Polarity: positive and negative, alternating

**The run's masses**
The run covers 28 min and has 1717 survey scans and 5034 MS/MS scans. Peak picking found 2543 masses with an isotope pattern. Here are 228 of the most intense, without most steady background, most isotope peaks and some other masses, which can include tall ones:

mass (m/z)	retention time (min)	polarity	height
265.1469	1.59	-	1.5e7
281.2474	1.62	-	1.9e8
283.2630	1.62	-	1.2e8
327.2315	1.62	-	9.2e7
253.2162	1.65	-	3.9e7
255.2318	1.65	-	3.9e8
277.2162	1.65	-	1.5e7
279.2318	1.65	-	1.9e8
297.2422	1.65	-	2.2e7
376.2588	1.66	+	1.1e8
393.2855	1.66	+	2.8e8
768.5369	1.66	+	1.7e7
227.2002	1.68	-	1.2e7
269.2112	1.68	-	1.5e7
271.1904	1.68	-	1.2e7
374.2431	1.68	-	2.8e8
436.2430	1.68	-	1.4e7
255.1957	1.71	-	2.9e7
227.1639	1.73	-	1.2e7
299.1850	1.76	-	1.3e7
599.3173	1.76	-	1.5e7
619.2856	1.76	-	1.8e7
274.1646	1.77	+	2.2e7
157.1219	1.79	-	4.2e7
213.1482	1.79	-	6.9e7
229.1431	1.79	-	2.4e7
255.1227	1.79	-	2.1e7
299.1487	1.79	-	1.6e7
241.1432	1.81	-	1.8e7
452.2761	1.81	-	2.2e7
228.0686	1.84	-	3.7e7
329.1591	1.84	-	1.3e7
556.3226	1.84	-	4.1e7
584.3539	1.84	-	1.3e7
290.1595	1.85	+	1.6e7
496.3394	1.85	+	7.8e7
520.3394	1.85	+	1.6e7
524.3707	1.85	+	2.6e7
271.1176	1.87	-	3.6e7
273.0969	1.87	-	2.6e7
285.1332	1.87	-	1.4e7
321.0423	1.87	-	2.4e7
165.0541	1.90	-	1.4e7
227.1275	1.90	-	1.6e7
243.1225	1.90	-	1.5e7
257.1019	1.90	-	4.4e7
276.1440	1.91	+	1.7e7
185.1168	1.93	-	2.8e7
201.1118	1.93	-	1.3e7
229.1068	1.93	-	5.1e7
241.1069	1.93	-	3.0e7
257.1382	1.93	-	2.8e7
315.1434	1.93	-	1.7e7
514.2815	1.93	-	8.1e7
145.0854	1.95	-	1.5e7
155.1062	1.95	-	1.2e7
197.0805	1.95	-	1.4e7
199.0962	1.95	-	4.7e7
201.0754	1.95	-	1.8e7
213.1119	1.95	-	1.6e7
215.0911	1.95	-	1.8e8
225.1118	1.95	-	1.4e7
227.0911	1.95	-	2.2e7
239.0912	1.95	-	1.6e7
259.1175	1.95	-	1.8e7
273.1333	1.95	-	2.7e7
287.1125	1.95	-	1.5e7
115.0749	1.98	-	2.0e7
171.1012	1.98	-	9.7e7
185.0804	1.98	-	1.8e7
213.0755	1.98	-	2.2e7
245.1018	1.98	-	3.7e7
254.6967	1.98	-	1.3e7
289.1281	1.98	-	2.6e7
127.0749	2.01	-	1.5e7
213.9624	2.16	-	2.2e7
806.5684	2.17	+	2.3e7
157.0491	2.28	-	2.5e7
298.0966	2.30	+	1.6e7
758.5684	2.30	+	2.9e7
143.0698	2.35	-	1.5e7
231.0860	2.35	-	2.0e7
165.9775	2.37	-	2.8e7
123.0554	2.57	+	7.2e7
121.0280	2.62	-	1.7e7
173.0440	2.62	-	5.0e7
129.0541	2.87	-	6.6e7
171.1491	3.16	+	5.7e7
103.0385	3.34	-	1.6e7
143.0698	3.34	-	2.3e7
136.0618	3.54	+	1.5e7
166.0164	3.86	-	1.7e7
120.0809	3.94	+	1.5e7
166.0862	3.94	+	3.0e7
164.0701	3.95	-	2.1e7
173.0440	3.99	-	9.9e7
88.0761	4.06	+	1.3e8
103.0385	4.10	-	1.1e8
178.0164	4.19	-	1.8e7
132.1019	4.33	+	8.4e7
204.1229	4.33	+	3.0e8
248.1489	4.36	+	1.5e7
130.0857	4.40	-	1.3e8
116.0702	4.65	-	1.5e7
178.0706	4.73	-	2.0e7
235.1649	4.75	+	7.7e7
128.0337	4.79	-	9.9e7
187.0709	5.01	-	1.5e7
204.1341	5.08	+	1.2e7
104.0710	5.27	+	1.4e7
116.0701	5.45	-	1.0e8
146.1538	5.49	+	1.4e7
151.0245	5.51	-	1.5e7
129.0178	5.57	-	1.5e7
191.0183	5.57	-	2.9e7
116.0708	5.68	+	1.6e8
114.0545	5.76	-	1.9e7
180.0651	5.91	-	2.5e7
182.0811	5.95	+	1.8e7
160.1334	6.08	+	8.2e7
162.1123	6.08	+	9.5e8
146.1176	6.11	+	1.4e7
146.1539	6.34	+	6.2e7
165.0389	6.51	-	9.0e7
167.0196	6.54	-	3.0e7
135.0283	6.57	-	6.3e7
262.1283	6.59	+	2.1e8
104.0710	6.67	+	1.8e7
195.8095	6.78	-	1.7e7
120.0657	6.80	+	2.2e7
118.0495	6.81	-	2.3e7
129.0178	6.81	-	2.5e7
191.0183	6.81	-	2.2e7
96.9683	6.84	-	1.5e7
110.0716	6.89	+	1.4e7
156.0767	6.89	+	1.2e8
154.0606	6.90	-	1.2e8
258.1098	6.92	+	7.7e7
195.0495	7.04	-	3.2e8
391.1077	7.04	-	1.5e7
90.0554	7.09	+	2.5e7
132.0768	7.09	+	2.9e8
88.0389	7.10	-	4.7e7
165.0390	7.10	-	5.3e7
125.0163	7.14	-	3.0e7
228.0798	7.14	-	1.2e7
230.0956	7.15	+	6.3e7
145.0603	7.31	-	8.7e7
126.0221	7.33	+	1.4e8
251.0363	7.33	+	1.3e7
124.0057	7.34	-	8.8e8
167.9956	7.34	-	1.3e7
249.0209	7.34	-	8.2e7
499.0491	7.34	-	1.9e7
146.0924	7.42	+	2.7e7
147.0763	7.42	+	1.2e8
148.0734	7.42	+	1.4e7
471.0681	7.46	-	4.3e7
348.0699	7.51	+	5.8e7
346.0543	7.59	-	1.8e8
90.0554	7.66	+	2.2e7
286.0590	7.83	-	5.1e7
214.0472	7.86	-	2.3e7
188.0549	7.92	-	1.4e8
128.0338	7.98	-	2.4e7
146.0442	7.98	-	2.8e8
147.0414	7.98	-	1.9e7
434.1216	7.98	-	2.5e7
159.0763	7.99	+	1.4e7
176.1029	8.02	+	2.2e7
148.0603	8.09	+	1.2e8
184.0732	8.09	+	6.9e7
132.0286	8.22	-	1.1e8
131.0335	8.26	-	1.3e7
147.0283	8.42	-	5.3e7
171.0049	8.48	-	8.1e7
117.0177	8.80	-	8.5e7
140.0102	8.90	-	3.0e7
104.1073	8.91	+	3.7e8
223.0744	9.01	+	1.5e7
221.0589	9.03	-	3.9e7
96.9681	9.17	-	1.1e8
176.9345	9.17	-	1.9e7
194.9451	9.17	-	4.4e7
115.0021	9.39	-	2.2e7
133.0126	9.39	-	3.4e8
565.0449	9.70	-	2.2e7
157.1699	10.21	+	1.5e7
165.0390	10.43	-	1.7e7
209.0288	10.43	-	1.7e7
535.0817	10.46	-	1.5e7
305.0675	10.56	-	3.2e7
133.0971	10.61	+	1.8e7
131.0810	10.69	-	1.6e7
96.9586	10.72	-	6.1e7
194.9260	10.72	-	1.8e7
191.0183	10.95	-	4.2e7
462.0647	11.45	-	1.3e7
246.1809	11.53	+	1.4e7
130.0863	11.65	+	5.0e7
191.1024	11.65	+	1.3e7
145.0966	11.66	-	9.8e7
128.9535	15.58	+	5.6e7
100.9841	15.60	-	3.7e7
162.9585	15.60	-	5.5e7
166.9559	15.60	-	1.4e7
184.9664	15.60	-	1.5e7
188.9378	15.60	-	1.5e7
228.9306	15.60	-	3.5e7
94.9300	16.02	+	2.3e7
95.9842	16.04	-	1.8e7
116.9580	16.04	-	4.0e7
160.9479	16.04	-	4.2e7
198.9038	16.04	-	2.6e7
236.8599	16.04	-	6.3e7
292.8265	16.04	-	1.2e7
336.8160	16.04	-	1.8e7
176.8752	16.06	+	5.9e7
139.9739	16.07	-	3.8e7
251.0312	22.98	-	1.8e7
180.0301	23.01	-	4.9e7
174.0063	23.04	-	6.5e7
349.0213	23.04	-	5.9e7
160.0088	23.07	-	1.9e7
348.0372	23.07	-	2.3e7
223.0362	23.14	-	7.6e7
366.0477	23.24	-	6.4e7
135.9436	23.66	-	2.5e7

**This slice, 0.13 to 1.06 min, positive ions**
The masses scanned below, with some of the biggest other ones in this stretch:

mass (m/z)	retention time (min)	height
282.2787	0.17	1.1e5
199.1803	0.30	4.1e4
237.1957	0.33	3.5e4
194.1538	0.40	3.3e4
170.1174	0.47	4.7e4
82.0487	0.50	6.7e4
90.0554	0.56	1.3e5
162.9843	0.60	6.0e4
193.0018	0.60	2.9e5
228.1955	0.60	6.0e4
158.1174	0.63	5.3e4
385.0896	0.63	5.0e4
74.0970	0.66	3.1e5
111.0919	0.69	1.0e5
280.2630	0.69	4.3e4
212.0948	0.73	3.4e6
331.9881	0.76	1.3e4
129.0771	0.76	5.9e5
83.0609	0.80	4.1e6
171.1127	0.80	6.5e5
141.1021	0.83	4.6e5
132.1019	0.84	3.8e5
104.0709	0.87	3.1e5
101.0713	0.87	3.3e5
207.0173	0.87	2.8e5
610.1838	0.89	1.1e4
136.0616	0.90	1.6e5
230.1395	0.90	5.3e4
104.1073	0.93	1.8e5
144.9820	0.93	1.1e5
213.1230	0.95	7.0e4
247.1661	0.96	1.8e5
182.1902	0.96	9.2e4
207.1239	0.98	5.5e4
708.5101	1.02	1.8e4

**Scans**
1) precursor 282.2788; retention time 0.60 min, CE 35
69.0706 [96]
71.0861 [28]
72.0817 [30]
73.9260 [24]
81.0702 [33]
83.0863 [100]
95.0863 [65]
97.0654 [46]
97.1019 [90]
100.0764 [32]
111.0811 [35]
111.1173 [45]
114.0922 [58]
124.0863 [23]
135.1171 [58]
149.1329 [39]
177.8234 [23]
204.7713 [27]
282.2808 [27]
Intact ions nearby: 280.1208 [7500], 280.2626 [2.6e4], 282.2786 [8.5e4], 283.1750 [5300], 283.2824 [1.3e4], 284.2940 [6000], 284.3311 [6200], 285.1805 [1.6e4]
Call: C18H36NO+; most likely C18H35NO as [M+H]+. No structure assigned.
Peaks:
- m/z 282.2808 C18H36NO+ (precursor)
- m/z 149.1329 C11H17+
- m/z 135.1171 C10H15+
- m/z 114.0922 C6H12NO+
- m/z 111.1173 C8H15+
- m/z 111.0811 C7H11O+
- m/z 100.0764 C5H10NO+
- m/z 97.1019 C7H13+
- m/z 97.0654 C6H9O+
- m/z 95.0863 C7H11+
- m/z 83.0863 C6H11+
- m/z 81.0702 C6H9+
- m/z 72.0817 C4H10N+
- m/z 71.0861 C5H11+
- m/z 69.0706 C5H9+

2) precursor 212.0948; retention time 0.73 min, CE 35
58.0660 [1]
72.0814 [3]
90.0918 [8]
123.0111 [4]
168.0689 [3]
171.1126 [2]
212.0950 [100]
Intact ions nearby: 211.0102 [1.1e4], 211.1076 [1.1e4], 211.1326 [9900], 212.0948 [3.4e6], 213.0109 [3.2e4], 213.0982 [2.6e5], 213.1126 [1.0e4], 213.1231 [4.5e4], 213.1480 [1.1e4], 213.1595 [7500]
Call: Ion formula C7H18NO4S+; adduct and structure open.
Peaks:
- m/z 212.0950 C7H18NO4S+ (precursor)
- m/z 168.0689 C5H14NO3S+ (loss of C2H4O)
- m/z 123.0111 C3H7O3S+ (loss of C4H11NO)
- m/z 90.0918 C4H12NO+
- m/z 72.0814 C4H10N+
- m/z 58.0660 C3H8N+

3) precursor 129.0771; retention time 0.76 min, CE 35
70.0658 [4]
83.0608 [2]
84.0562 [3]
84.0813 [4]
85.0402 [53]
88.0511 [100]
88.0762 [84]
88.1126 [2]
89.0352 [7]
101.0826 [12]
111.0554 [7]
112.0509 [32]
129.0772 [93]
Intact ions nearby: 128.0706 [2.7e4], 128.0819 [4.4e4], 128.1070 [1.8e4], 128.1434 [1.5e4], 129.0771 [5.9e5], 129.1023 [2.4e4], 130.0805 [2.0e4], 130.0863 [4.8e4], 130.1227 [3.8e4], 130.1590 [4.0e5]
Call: Ion formula C4H9N4O+; adduct and structure open. Likely class: Carboxylic acids and derivatives.
Peaks:
- m/z 129.0772 C4H9N4O+ (precursor)
- m/z 112.0509 C4H6N3O+ (loss of NH3)
- m/z 85.0402 C3H5N2O+ (loss of CH4N2)

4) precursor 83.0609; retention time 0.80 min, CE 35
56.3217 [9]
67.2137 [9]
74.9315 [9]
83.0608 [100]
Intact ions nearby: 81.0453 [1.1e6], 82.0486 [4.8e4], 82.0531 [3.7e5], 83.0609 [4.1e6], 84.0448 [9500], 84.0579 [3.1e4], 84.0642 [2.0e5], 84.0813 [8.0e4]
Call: Ion formula probably C4H7N2+. Possibly formed in the source.

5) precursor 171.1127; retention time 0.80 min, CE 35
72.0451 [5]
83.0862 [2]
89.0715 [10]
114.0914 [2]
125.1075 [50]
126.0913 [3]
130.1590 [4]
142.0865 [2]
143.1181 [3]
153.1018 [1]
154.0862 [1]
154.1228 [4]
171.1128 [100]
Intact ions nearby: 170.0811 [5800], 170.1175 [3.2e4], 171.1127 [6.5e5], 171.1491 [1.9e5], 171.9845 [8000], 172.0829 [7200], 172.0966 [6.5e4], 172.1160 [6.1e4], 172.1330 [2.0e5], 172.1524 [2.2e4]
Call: Ion formula C8H15N2O2+; adduct and structure open.
Peaks:
- m/z 171.1128 C8H15N2O2+ (precursor)
- m/z 143.1181 C7H15N2O+ (loss of CO)
- m/z 126.0913 C7H12NO+ (loss of CH3NO)
- m/z 125.1075 C7H13N2+ (loss of CH2O2)
- m/z 89.0715 C3H9N2O+ (loss of C5H6O)
- m/z 83.0862 C6H11+ (loss of C2H4N2O2)
- m/z 72.0451 C3H6NO+ (loss of C5H9NO)
Ranked candidates for C8H14N2O2 [M+H]+:
- 2-methyl-5-propan-2-yl-2,5-dihydropyrazine-3,6-diol, CC1N=C(O)C(C(C)C)N=C1O: 0.08
- 1,5-diazecane-2,6-dione, O=C1CCCCNC(=O)CCN1: 0.05
- not listed: 0.87

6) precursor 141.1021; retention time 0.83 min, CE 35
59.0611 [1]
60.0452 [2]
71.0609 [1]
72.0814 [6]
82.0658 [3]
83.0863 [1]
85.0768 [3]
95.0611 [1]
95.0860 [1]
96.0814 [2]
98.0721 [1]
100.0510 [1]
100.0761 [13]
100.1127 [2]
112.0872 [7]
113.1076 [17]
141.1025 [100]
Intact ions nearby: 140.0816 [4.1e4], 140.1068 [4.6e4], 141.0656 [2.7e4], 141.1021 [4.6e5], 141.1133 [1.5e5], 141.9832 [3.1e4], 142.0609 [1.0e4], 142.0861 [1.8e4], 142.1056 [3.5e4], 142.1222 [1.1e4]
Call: Ion formula C7H13N2O+; adduct and structure open.
Peaks:
- m/z 141.1025 C7H13N2O+ (precursor)
- m/z 113.1076 C6H13N2+ (loss of CO)
- m/z 100.0761 C5H10NO+ (loss of C2H3N)
- m/z 96.0814 C6H10N+ (loss of CH3NO)
- m/z 85.0768 C4H9N2+ (loss of C3H4O)
- m/z 83.0863 C6H11+ (loss of CH2N2O)
- m/z 82.0658 C5H8N+ (loss of C2H5NO)
- m/z 72.0814 C4H10N+ (loss of C3H3NO)
- m/z 60.0452 C2H6NO+ (loss of C5H7N)
- m/z 59.0611 C2H7N2+ (loss of C5H6O)

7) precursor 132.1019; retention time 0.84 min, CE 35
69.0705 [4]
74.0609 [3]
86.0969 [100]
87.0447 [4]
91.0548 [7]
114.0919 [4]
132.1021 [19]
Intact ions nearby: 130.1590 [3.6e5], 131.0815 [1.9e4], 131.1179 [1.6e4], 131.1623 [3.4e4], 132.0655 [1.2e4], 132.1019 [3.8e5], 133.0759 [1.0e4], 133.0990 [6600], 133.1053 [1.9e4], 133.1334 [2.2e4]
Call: [M+H]+ of C6H13NO2; a weak lead is Isoleucine, CCC(C)C(N)C(=O)O or something close to it.
Peaks:
- m/z 132.1021 C6H14NO2+ (precursor)
- m/z 114.0919 C6H12NO+ (loss of H2O)
- m/z 86.0969 C5H12N+ (loss of CH2O2)
Ranked candidates for C6H13NO2 [M+H]+:
- Isoleucine, CCC(C)C(N)C(=O)O: 0.26
- Leucine, CC(C)CC(N)C(=O)O: 0.09
- Norleucine, CCCCC(N)C(=O)O: 0.03
- not listed: 0.62

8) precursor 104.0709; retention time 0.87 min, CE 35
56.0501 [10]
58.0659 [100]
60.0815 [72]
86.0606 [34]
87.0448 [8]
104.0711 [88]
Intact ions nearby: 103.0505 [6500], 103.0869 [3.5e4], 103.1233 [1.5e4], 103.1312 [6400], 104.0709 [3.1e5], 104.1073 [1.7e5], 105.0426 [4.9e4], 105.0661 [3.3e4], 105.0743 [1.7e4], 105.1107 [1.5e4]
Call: C4H10NO2+; most likely C4H9NO2 as [M+H]+. No structure assigned.
Peaks:
- m/z 104.0711 C4H10NO2+ (precursor)
- m/z 87.0448 C4H7O2+ (loss of NH3)
- m/z 86.0606 C4H8NO+ (loss of H2O)
- m/z 60.0815 C3H10N+ (loss of CO2)
- m/z 58.0659 C3H8N+ (loss of CH2O2)
- m/z 56.0501 C3H6N+ (loss of CH4O2)

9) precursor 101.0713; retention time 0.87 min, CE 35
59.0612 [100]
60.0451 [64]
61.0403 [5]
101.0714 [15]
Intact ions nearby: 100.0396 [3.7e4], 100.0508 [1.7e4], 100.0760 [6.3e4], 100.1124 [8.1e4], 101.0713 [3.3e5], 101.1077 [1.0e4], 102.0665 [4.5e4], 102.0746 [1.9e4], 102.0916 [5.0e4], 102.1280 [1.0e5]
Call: Ion formula C4H9N2O+; adduct and structure open. Likely class: Carboxylic acids and derivatives. A better scan would help confirm this.
Peaks:
- m/z 101.0714 C4H9N2O+ (precursor)
- m/z 60.0451 C2H6NO+ (loss of C2H3N)
- m/z 59.0612 C2H7N2+ (loss of C2H2O)

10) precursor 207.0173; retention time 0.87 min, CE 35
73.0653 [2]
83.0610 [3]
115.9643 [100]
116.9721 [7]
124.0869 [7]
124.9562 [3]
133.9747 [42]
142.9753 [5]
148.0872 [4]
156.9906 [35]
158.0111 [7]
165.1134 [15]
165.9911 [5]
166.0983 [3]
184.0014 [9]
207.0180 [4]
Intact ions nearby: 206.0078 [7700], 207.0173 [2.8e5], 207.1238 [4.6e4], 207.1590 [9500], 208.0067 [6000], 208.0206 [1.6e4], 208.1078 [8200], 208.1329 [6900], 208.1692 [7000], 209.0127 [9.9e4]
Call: Reads as inorganic or metal-containing ion. A better scan would help confirm this.

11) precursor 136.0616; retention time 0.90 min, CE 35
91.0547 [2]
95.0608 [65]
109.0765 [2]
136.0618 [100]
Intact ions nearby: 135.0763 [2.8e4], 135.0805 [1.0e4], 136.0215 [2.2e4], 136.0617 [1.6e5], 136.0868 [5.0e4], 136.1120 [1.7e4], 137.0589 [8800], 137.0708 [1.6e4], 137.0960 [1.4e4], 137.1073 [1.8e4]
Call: Ion formula probably C5H6N5+. This spectrum alone may not be enough to confirm it.

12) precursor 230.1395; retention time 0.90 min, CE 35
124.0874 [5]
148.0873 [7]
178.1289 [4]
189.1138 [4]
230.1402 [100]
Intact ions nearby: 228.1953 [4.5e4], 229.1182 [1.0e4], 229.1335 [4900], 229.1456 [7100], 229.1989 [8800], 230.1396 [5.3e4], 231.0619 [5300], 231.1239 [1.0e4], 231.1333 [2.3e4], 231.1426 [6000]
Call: Ion formula probably C12H16N5+. This ion alone may not settle the call.
Peaks:
- m/z 230.1402 C12H16N5+ (precursor)
- m/z 189.1138 C10H13N4+ (loss of C2H3N)
- m/z 148.0873 C8H10N3+ (loss of C4H6N2)
- m/z 124.0874 C6H10N3+

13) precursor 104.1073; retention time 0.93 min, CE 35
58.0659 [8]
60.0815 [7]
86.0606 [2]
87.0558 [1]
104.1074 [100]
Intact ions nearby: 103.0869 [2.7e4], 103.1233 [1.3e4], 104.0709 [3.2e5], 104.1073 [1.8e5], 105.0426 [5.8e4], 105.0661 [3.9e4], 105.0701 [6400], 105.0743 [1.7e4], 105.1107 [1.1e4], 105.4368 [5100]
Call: [M]+ of C5H14NO; a weak lead is Choline, C[N+](C)(C)CCO or something close to it. Likely class: Organonitrogen compounds. The spectrum may be mixed.
Peaks:
- m/z 104.1074 C5H14NO+ (precursor)
- m/z 60.0815 C3H10N+ (loss of C2H4O)
- m/z 58.0659 C3H8N+ (loss of C2H6O)
Ranked candidates for C5H14NO [M]+:
- Choline, C[N+](C)(C)CCO: 0.45
- not listed: 0.55

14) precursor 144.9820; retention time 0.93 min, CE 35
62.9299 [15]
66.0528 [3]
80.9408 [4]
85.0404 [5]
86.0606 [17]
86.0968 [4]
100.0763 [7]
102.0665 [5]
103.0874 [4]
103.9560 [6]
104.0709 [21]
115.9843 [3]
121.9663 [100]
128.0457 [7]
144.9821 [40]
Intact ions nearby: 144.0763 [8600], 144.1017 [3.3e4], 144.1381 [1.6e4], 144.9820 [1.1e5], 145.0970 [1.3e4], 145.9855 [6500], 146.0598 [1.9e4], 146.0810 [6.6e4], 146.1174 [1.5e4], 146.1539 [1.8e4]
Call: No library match. No formula scored well.

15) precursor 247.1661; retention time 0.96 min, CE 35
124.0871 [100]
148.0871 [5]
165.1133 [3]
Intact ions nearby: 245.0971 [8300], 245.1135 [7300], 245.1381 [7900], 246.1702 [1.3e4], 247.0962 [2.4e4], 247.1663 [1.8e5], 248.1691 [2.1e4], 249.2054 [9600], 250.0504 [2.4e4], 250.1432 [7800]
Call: Ion formula probably C12H19N6+. A better scan would help confirm this.
Peaks:
- m/z 148.0871 C8H10N3+ (loss of C4H9N3)
- m/z 124.0871 C6H10N3+

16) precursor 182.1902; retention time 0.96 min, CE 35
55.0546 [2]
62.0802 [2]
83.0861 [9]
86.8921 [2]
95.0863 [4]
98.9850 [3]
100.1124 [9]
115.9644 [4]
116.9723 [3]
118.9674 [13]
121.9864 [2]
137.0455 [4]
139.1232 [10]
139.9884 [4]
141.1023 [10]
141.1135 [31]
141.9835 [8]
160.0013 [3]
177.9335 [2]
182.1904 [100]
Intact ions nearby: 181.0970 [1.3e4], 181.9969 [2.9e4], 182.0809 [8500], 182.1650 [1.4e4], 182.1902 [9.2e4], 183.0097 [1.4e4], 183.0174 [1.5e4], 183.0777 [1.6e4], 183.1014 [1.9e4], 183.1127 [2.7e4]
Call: Ion formula probably C12H24N+.

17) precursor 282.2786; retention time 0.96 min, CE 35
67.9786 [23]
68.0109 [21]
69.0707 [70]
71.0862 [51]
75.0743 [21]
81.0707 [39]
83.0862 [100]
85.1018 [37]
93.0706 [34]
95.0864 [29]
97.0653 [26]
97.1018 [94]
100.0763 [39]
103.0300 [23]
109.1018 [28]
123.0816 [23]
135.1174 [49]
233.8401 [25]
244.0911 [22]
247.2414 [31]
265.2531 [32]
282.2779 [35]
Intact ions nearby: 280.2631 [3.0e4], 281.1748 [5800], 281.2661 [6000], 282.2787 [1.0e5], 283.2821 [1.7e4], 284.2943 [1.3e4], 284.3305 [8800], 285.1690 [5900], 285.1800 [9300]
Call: Ion formula C18H36NO+; adduct and structure open.
Peaks:
- m/z 282.2779 C18H36NO+ (precursor)
- m/z 265.2531 C18H33O+ (loss of NH3)
- m/z 247.2414 C18H31+ (loss of H2O + NH3)
- m/z 135.1174 C10H15+
- m/z 123.0816 C8H11O+
- m/z 109.1018 C8H13+
- m/z 100.0763 C5H10NO+
- m/z 97.1018 C7H13+
- m/z 97.0653 C6H9O+
- m/z 95.0864 C7H11+
- m/z 93.0706 C7H9+
- m/z 85.1018 C6H13+
- m/z 83.0862 C6H11+
- m/z 81.0707 C6H9+
- m/z 71.0862 C5H11+
- m/z 69.0707 C5H9+

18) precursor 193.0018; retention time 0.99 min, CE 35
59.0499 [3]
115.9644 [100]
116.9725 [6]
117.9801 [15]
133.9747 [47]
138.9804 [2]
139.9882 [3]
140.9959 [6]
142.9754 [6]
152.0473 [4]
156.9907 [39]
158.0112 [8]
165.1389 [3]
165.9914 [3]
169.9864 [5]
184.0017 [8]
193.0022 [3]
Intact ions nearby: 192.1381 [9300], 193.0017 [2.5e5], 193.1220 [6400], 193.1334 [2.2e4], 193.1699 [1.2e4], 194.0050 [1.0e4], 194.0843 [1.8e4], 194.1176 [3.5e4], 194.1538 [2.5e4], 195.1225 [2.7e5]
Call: Reads as inorganic or metal-containing ion.

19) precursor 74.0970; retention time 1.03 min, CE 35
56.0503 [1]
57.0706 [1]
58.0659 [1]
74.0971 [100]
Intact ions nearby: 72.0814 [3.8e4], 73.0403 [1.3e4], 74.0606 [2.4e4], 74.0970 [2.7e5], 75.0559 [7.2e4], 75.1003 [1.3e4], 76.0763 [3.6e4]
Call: Ion formula C4H12N+; adduct and structure open.
Peaks:
- m/z 74.0971 C4H12N+ (precursor)
- m/z 58.0659 C3H8N+ (loss of CH4)
- m/z 57.0706 C4H9+ (loss of NH3)
Ranked candidates for C4H11N [M+H]+:
- N-Butylamine, CCCCN: 0.16
- Isobutylamine, CC(C)CN: 0.16
- Sec-Butylamine, CCC(C)N: 0.10
- Diethylamine, CCNCC: 0.07
- Tert-Butylamine, CC(C)(C)N: 0.05
- not listed: 0.46

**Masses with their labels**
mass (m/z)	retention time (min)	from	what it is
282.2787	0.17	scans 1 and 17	probably C18H35NO [M+H]+
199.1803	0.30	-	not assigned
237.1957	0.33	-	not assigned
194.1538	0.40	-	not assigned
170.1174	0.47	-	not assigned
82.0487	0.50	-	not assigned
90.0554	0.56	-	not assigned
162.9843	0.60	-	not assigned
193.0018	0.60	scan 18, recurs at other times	probably an inorganic or metal-containing ion (perhaps background, or a peak's tail)
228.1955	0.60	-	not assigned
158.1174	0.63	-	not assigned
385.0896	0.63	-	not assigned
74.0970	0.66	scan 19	C4H12N+
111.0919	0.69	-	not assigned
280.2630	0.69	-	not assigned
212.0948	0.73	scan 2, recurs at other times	C7H18NO4S+ (perhaps background, or a peak's tail)
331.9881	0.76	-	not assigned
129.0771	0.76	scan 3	C4H9N4O+
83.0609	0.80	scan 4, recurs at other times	tentatively C4H7N2+ (perhaps background, or a peak's tail)
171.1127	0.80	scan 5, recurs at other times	C8H15N2O2+ (perhaps background, or a peak's tail)
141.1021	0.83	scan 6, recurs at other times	C7H13N2O+ (perhaps background, or a peak's tail)
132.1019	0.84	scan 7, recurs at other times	tentatively Isoleucine or an isomer, C6H13NO2 [M+H]+ (perhaps background, or a peak's tail)
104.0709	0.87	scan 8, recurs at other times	probably C4H9NO2 [M+H]+ (perhaps background, or a peak's tail)
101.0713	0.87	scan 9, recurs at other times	probably C4H9N2O+ (perhaps background, or a peak's tail)
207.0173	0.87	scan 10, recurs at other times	probably an inorganic or metal-containing ion (perhaps background, or a peak's tail)
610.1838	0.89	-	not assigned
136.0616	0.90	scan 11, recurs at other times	tentatively C5H6N5+ (perhaps background, or a peak's tail)
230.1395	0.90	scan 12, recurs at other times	tentatively C12H16N5+ (perhaps background, or a peak's tail)
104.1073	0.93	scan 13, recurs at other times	tentatively Choline or an isomer, C5H14NO [M]+ (the spectrum may be mixed) (perhaps background, or a peak's tail)
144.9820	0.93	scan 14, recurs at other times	not assigned (perhaps background, or a peak's tail)
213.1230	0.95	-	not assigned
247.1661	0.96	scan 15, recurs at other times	tentatively C12H19N6+ (perhaps background, or a peak's tail)
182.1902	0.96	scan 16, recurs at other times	tentatively C12H24N+ (perhaps background, or a peak's tail)
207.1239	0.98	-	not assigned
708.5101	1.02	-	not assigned